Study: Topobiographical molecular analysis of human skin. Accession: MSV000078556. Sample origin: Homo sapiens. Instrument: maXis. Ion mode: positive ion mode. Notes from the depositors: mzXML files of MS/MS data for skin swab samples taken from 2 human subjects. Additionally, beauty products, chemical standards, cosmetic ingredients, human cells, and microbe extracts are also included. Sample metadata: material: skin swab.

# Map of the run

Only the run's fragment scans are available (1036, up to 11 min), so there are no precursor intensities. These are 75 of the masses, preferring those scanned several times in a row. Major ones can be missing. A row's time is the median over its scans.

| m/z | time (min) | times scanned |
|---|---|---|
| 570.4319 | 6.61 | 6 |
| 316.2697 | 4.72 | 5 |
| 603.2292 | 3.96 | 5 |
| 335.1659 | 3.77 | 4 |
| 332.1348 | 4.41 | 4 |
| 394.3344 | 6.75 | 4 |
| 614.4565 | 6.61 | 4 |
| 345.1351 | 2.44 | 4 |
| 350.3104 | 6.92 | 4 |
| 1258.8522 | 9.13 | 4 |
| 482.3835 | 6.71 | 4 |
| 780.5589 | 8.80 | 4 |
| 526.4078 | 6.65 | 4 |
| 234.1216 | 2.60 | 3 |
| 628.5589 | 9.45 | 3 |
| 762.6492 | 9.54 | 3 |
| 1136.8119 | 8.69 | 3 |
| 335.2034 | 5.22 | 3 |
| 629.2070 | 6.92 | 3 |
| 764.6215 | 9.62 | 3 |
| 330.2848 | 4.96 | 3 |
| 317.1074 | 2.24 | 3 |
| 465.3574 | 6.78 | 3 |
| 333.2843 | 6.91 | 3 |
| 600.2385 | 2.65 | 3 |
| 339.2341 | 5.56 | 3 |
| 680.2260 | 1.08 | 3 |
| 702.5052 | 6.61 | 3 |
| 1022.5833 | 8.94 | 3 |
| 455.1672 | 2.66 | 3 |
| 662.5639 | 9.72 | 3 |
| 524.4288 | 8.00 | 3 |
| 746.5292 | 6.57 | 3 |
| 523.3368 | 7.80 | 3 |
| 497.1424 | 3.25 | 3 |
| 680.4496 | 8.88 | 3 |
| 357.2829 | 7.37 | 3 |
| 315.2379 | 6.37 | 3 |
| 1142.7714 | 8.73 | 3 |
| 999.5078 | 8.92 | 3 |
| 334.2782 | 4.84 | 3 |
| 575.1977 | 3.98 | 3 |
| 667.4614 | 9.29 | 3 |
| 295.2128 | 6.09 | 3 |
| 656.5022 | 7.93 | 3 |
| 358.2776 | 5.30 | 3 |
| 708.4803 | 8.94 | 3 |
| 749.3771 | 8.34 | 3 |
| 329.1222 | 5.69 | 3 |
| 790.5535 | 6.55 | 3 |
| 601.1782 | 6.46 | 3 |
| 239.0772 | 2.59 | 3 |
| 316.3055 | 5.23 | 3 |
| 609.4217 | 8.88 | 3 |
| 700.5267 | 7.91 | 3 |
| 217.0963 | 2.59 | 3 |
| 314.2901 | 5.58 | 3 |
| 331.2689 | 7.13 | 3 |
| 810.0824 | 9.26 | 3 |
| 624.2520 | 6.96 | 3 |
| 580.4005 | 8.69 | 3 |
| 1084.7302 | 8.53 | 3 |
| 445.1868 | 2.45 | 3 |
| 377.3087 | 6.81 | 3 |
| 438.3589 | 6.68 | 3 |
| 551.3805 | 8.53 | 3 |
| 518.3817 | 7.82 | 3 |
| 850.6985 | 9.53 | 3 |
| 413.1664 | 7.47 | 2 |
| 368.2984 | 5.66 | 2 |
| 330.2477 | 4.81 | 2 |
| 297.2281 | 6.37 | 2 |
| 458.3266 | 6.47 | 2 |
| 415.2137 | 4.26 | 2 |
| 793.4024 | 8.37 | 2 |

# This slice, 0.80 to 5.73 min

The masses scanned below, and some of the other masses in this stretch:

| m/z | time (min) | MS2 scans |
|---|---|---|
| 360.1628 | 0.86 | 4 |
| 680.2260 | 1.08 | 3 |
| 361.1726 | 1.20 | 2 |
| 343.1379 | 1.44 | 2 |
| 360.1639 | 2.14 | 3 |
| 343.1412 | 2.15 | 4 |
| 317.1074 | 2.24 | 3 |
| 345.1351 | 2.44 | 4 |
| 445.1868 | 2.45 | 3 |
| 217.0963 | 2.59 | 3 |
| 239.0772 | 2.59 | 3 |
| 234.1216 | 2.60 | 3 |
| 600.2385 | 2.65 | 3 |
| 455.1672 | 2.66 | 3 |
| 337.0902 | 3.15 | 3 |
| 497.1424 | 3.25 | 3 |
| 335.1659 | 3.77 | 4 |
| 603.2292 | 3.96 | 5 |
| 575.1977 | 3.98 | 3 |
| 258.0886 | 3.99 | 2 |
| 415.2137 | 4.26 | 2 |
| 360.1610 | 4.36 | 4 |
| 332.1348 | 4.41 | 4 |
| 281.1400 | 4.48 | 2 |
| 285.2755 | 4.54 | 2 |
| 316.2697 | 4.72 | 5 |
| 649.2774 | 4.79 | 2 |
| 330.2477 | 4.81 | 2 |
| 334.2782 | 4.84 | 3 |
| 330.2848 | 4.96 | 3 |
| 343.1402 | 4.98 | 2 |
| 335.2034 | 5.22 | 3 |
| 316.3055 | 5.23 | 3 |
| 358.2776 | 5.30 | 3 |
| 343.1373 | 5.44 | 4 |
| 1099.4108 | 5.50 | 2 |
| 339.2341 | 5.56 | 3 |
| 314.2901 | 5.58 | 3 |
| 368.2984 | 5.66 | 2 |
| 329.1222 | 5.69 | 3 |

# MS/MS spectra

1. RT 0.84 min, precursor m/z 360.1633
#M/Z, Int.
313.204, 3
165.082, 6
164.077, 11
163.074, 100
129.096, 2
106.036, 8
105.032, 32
Best ion formula, uncertain: C16H26NO8+. This scan alone may not settle the call.
Annotated peaks: m/z 105.032 C7H5O+ | m/z 163.074 C10H11O2+

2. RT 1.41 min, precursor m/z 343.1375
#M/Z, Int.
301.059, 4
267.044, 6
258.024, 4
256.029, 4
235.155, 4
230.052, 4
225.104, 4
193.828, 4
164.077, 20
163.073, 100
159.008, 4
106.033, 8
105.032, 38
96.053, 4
Best ion formula, uncertain: C16H23O8+. Another ion of the same compound would help confirm this.
Annotated peaks: m/z 105.032 C7H5O+ | m/z 163.073 C10H11O2+

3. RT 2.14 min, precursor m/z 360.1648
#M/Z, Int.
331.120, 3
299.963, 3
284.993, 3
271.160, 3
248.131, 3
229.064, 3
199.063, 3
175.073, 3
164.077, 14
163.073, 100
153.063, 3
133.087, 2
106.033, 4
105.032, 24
Likely formula C16H22O8 ([M+NH4]+, ion C16H26NO8+). This scan alone may not settle the call.
Annotated peaks: m/z 105.032 C7H5O+ | m/z 163.073 C10H11O2+

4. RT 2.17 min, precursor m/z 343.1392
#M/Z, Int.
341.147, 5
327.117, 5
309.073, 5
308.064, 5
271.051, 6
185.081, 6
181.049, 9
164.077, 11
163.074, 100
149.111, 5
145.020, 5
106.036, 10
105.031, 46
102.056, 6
Best ion formula, uncertain: C16H23O8+. Another ion of the same compound would help confirm this.
Annotated peaks: m/z 105.031 C7H5O+ | m/z 163.074 C10H11O2+ | m/z 181.049 C9H9O4+ | m/z 185.081 C9H13O4+

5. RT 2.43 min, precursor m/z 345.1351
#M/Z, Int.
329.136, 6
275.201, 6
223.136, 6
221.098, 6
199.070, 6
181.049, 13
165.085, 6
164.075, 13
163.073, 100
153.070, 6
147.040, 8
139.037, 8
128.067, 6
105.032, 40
Best ion formula, uncertain: C19H21O6+. This scan alone may not settle the call.
Annotated peaks: m/z 105.032 C7H5O+ | m/z 139.037 C7H7O3+ | m/z 153.070 C12H9+ | m/z 163.073 C10H11O2+ | m/z 181.049 C9H9O4+

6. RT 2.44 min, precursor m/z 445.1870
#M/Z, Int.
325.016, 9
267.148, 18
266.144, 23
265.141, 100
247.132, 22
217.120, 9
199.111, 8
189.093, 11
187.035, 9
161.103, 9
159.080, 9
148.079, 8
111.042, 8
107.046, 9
Best ion formula, uncertain: C22H30NaO8+. This scan alone may not settle the call.
Annotated peaks: m/z 107.046 C5H8NaO+ | m/z 159.080 C11H11O+ | m/z 187.035 C9H8NaO3+ | m/z 199.111 C14H15O+

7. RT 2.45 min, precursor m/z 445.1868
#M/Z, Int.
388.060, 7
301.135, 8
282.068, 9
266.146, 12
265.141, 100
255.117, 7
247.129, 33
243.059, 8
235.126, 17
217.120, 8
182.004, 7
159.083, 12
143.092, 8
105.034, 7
Best ion formula, uncertain: C22H30NaO8+. This scan alone may not settle the call.
Annotated peaks: m/z 105.034 C7H5O+ | m/z 243.059 C12H12NaO4+

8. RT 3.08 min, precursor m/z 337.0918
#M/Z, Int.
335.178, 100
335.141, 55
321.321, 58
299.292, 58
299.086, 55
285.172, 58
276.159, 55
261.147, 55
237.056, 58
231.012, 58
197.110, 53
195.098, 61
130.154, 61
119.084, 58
Best ion formula, uncertain: C16H17O8+. Another ion of the same compound would help confirm this.

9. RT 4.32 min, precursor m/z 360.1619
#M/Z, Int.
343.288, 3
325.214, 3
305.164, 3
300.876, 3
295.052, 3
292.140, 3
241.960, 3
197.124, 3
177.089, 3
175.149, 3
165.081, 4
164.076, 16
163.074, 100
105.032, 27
Likely formula C16H22O8 ([M+NH4]+, ion C16H26NO8+). This scan alone may not settle the call.
Annotated peaks: m/z 105.032 C7H5O+ | m/z 163.074 C10H11O2+

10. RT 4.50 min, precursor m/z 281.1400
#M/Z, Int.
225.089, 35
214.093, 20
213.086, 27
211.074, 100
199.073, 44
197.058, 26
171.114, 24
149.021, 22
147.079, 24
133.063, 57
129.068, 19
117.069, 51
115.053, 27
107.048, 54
Best ion formula, uncertain: C15H21O5+.
Annotated peaks: m/z 107.048 C7H7O+ | m/z 115.053 C9H7+ | m/z 117.069 C9H9+ | m/z 129.068 C10H9+ | m/z 133.063 C9H9O+ | m/z 147.079 C10H11O+ | m/z 149.021 C8H5O3+ | m/z 197.058 C13H9O2+ | m/z 199.073 C13H11O2+ | m/z 211.074 C14H11O2+

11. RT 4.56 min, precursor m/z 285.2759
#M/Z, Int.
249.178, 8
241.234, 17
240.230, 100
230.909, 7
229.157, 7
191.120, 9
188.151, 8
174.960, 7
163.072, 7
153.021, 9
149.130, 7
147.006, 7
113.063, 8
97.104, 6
Best ion formula, uncertain: C18H37O2+. This scan alone may not settle the call.

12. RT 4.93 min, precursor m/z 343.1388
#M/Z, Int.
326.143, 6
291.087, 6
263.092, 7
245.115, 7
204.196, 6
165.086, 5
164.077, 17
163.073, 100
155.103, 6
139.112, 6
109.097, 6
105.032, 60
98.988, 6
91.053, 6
Best ion formula, uncertain: C16H23O8+.
Annotated peaks: m/z 91.053 C7H7+ | m/z 105.032 C7H5O+ | m/z 139.112 C9H15O+ | m/z 163.073 C10H11O2+ | m/z 245.115 C15H17O3+ | m/z 263.092 C14H15O5+ | m/z 291.087 C15H15O6+
Structure candidates for C16H22O8 [M+H]+, most likely first: O=C(OCCCOC1OC(CO)C(O)C(O)C1O)c1ccccc1 (in silico) 10% | other 90%

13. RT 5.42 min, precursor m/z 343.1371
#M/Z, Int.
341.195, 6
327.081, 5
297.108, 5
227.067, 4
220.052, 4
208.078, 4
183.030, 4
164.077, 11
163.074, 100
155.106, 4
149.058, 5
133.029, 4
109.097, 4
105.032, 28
Best ion formula, uncertain: C16H23O8+.
Annotated peaks: m/z 105.032 C7H5O+ | m/z 133.029 C8H5O2+ | m/z 149.058 C9H9O2+ | m/z 155.106 C9H15O2+ | m/z 163.074 C10H11O2+
Structure candidates for C16H22O8 [M+H]+, most likely first: O=C(OCCCOC1OC(CO)C(O)C(O)C1O)c1ccccc1 (in silico) 10% | other 90%

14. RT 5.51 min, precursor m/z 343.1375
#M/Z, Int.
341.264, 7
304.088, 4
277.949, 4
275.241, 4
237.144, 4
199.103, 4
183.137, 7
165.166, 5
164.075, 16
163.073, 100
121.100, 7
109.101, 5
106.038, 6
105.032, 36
Best ion formula, uncertain: C16H23O8+. Another ion of the same compound would help confirm this.
Annotated peaks: m/z 105.032 C7H5O+ | m/z 109.101 C8H13+ | m/z 121.100 C9H13+ | m/z 163.073 C10H11O2+ | m/z 183.137 C11H19O2+

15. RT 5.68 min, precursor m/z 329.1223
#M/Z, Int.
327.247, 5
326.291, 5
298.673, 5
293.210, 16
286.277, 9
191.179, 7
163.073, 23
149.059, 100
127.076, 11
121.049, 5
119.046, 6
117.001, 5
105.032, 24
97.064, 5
Likely formula C16H16N4O4 ([M+H]+, ion C16H17N4O4+). This scan alone may not settle the call.
Annotated peaks: m/z 97.064 C6H9O+ | m/z 105.032 C7H5O+ | m/z 119.046 C3H7N2O3+ | m/z 127.076 C7H11O2+ | m/z 149.059 C9H9O2+ | m/z 163.073 C10H11O2+

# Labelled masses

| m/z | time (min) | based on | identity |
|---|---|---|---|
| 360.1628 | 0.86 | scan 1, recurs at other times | tentatively C16H26NO8+ (perhaps background, or a peak's tail) |
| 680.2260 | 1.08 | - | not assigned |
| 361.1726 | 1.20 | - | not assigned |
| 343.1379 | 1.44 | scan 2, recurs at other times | tentatively C16H23O8+ (perhaps background, or a peak's tail) |
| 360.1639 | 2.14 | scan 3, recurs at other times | probably C16H22O8 [M+NH4]+ (perhaps background, or a peak's tail) |
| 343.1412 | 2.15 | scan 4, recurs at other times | tentatively C16H23O8+ (perhaps background, or a peak's tail) |
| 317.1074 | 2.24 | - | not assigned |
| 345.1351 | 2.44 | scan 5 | tentatively C19H21O6+ |
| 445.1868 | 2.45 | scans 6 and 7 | tentatively C22H30NaO8+ |
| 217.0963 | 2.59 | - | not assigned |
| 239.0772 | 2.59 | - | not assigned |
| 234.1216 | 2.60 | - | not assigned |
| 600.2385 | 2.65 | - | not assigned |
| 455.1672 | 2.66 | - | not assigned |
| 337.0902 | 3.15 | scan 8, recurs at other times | tentatively C16H17O8+ (perhaps background, or a peak's tail) |
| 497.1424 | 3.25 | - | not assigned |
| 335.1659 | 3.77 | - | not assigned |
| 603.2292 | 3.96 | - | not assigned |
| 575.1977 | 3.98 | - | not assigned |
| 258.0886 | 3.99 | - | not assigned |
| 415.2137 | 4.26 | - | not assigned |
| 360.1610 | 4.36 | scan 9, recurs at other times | probably C16H22O8 [M+NH4]+ (perhaps background, or a peak's tail) |
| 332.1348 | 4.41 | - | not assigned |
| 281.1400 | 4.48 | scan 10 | tentatively C15H21O5+ |
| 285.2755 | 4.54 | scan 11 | tentatively C18H37O2+ |
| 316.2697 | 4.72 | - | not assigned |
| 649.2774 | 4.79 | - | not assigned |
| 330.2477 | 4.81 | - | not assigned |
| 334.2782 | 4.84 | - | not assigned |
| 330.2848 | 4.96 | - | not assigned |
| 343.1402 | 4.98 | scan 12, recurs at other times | tentatively C16H23O8+ (perhaps background, or a peak's tail) |
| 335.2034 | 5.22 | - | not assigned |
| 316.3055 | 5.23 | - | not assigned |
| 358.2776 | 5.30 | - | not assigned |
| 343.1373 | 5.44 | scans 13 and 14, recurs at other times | tentatively C16H23O8+ (perhaps background, or a peak's tail) |
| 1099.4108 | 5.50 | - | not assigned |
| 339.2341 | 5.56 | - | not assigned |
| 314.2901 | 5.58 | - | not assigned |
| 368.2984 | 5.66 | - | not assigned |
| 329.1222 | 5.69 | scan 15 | probably C16H16N4O4 [M+H]+ |